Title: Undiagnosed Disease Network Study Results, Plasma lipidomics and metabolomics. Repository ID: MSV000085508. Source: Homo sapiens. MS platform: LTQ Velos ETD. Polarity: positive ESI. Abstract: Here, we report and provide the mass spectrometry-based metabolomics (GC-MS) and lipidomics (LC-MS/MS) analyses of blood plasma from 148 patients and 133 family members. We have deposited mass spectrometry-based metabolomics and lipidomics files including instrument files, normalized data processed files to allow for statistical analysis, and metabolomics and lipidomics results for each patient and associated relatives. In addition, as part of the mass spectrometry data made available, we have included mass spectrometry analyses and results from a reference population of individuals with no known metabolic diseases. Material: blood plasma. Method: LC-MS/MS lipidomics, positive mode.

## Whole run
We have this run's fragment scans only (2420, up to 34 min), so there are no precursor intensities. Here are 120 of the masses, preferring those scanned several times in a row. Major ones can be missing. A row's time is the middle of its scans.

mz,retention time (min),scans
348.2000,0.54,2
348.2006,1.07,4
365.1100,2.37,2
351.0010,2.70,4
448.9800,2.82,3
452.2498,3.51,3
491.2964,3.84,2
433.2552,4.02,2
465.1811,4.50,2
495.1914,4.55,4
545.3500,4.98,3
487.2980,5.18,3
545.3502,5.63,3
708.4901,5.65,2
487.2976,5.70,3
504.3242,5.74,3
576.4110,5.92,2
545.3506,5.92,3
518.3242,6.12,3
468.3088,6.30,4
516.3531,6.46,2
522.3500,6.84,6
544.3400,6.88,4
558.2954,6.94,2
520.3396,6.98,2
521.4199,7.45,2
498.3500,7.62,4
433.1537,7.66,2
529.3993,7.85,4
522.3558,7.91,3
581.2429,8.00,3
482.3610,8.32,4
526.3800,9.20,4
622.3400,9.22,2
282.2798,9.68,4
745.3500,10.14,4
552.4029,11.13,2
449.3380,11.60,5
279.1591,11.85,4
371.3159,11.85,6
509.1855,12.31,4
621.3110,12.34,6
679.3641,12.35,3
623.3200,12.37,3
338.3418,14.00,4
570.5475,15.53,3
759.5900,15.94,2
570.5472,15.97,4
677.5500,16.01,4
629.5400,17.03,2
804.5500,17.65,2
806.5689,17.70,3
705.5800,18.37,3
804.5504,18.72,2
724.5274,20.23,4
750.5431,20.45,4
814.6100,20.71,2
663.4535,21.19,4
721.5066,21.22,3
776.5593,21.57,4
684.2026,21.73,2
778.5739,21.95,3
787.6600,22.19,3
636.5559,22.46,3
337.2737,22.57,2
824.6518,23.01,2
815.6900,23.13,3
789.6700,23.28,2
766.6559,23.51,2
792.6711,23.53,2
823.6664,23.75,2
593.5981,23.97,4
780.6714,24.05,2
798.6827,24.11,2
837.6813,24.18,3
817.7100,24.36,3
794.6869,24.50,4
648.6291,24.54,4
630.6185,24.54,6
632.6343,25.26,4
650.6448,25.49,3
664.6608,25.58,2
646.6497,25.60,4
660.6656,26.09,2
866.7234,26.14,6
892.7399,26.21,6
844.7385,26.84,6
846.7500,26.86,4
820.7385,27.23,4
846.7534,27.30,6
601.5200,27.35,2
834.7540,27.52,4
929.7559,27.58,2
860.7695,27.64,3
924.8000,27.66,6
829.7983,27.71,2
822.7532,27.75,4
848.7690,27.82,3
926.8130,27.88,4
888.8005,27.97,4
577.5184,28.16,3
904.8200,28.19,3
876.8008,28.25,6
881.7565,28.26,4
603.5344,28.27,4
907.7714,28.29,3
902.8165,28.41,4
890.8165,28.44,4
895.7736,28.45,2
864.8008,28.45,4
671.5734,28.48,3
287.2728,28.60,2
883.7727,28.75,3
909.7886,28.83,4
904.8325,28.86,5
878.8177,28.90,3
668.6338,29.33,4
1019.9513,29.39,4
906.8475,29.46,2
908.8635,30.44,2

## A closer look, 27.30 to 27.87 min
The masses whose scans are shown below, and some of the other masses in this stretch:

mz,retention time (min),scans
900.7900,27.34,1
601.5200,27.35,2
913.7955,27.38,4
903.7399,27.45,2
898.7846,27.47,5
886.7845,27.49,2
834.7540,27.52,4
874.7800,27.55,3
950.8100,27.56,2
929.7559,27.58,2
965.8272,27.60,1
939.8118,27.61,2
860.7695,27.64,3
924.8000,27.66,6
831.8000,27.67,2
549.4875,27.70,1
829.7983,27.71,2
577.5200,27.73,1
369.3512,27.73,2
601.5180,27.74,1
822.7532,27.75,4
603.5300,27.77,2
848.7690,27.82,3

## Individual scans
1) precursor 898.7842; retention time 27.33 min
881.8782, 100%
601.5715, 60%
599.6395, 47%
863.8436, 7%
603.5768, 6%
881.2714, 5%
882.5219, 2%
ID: Ion formula probably C57H104NO6+.

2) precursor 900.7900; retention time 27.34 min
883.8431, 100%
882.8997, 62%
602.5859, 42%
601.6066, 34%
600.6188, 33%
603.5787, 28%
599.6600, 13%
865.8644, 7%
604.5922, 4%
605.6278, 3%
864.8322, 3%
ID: Ion formula probably C57H104NO6+. The selected precursor is its M+2 isotope peak.

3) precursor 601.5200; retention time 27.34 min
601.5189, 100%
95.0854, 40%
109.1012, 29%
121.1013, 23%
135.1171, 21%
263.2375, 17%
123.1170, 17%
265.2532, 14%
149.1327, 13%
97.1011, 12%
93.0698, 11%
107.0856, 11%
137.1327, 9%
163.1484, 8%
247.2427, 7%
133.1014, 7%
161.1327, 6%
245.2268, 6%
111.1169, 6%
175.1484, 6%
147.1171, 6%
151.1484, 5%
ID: Ion C39H69O4+, likely [M+H-H2O]+ of C39H70O5; structure open.

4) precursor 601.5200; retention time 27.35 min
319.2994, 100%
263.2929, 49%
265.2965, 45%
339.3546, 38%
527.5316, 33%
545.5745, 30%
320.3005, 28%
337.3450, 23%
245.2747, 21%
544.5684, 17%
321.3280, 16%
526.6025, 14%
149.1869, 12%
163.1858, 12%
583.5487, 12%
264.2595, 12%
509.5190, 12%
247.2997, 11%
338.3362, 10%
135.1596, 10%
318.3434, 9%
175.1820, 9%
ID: Ion formula probably C39H69O4+.

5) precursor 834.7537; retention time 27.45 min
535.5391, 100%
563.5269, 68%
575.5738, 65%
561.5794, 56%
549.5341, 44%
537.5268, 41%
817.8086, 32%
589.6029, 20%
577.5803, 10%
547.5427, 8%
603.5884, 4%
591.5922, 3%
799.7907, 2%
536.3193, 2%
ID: Ion formula probably C52H100NO6+.

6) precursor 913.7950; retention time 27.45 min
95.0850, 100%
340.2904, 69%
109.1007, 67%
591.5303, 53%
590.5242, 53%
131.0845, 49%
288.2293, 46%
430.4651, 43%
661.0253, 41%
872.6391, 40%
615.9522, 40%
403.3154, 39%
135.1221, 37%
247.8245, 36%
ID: Ion formula probably C57H105N2O6+. Another ion of the same compound would help confirm this.

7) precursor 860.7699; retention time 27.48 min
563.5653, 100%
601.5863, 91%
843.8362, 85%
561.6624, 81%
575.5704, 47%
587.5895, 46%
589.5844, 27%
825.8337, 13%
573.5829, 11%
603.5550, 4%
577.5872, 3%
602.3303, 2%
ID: Ion formula probably C54H102NO6+. A better scan would help confirm this.

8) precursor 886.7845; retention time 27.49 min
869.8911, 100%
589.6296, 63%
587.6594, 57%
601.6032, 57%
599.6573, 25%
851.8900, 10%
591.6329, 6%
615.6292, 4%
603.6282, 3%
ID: Ion formula probably C56H104NO6+.

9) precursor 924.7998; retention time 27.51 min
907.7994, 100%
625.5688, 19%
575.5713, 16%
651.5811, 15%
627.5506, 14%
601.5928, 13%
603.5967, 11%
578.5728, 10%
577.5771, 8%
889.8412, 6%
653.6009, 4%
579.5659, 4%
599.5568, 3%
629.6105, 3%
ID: Ion formula probably C59H106NO6+.

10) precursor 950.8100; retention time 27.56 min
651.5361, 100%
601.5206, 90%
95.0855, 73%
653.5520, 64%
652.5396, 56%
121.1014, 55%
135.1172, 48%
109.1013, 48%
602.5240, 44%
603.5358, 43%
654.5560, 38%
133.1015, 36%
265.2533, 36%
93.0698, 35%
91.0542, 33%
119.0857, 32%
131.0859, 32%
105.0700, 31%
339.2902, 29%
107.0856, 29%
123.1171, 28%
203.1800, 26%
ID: Ion formula probably C61H108NO6+.

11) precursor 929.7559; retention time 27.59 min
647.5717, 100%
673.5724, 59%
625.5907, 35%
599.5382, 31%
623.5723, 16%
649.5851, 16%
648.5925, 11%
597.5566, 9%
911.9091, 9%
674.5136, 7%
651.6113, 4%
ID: Ion C59H102NaO6+, likely [M+Na]+ of C59H102O6; structure open. A better scan would help confirm this.

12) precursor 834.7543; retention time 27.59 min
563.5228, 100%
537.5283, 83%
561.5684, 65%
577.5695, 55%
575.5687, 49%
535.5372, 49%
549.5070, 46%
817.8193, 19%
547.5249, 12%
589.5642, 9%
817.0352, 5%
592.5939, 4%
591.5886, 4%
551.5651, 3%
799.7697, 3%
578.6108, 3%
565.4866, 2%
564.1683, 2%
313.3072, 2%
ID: Ion formula probably C52H100NO6+.

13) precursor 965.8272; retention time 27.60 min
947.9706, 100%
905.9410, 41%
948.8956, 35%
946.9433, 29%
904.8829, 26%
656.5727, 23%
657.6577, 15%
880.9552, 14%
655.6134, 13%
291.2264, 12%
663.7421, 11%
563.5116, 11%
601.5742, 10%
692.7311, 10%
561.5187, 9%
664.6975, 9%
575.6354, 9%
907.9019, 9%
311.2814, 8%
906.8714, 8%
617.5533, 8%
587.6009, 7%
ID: Ion formula probably C61H109N2O6+. Another ion of the same compound would help confirm this.

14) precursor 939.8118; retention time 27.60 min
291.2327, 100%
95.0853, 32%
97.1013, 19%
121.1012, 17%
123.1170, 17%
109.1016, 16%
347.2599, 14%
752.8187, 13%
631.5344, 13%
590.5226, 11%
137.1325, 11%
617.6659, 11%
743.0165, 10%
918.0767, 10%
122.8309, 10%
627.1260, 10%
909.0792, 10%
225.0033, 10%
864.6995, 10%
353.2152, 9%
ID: Ion formula probably C59H107N2O6+. Another ion of the same compound would help confirm this.

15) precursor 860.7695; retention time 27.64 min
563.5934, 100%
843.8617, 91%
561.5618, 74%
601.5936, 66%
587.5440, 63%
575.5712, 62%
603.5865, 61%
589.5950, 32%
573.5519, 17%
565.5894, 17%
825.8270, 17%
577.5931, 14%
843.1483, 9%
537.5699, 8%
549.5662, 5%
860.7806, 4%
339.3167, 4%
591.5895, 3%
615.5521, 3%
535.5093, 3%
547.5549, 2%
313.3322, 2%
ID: Ion formula probably C54H102NO6+.

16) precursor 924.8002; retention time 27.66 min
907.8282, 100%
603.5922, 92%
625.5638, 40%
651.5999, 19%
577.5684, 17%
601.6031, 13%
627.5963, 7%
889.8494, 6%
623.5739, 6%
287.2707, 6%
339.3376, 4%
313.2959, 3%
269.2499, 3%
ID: Comes out with scan 11, and together they fit one molecule, C59H102O6, as [M+Na]+ there and [M+NH4]+ here. So this ion is probably C59H106NO6+.

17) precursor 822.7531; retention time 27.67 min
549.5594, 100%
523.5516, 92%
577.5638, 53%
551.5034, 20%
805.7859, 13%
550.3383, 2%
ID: Ion formula probably C51H100NO6+.

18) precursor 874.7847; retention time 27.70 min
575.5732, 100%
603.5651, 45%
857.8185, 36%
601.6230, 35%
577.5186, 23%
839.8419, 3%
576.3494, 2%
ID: Ion formula probably C55H104NO6+. A better scan would help confirm this.

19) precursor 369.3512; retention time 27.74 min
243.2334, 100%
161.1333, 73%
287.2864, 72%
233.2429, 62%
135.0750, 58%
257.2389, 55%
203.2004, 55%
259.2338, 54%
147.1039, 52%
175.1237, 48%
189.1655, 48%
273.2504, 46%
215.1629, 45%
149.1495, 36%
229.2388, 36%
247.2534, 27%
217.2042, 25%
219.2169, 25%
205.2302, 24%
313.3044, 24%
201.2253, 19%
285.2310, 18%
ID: Ion formula probably C27H45+. A better scan would help confirm this. Much of the strong signal is not assigned to this ion.

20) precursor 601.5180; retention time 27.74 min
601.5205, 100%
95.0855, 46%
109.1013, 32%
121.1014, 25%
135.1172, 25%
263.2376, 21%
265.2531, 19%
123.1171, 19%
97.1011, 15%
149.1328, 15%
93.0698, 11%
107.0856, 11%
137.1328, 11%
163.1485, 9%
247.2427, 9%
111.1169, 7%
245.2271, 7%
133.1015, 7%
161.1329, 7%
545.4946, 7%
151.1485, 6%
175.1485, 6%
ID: Ion formula probably C39H69O4+.

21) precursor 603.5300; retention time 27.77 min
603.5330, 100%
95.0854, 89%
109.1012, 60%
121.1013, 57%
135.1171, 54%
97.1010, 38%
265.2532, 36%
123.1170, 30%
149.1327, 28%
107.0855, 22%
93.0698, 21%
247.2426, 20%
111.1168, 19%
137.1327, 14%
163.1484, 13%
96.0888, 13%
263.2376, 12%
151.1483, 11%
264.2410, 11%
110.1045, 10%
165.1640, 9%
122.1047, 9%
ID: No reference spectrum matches. Candidate ion formulas, none certain: C34H71N2O6+ 0.57. By mass alone: 135.1171 C10H15+, 121.1013 C9H13+, 109.1012 C8H13+, 97.1010 C7H13+, 95.0854 C7H11+.

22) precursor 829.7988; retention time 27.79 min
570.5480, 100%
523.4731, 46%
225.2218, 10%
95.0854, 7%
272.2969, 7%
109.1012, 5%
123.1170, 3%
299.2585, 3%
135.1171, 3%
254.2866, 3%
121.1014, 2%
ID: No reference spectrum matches. No confident formula. By mass alone: 109.1012 C8H13+, 95.0854 C7H11+.

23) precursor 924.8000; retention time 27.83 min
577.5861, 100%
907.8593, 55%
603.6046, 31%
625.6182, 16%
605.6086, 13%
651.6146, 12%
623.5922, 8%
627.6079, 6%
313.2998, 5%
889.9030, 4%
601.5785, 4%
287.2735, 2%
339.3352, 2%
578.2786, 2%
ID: This mass peaks at the same time as that of scan 11, and together they fit one molecule, C59H102O6, as [M+Na]+ there and [M+NH4]+ here. So this ion is probably C59H106NO6+.

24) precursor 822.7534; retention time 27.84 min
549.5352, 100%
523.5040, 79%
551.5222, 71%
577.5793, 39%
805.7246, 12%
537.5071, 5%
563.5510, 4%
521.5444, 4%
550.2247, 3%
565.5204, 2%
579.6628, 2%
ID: Ion formula probably C51H100NO6+. A better scan would help confirm this.

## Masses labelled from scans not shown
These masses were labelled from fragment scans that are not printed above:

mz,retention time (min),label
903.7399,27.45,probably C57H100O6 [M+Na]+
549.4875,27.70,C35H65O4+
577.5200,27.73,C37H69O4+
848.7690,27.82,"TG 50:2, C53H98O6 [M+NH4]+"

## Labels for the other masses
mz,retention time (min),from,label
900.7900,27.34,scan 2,perhaps an isotope peak of C57H104NO6+
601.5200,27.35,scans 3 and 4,probably C39H70O5 [M+H-H2O]+
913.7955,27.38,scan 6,tentatively C57H105N2O6+
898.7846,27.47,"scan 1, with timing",probably [M+NH4]+ of the molecule that gives 903.7399 (C57H100O6)
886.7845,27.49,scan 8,tentatively C56H104NO6+
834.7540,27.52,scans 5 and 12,tentatively C52H100NO6+
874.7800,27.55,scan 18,tentatively C55H104NO6+
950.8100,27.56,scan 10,tentatively C61H108NO6+
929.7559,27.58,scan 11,probably C59H102O6 [M+Na]+
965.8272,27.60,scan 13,tentatively C61H109N2O6+
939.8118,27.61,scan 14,tentatively C59H107N2O6+
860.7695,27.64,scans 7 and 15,tentatively C54H102NO6+
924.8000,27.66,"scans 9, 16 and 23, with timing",probably [M+NH4]+ of the molecule that gives 929.7559 (C59H102O6)
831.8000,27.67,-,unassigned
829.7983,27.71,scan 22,unassigned
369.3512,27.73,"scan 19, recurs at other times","tentatively C27H45+ (the spectrum may be mixed) (perhaps background, or a peak's tail)"
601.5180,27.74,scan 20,tentatively C39H69O4+
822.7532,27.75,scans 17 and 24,tentatively C51H100NO6+
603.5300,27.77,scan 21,unassigned

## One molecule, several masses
- At 27.45 min, 2 masses probably come from one molecule, C57H100O6: 903.7399 [M+Na]+ and 898.7846 [M+NH4]+.
- At 27.58 min, 2 masses probably come from one molecule, C59H102O6: 929.7559 [M+Na]+ and 924.8000 [M+NH4]+.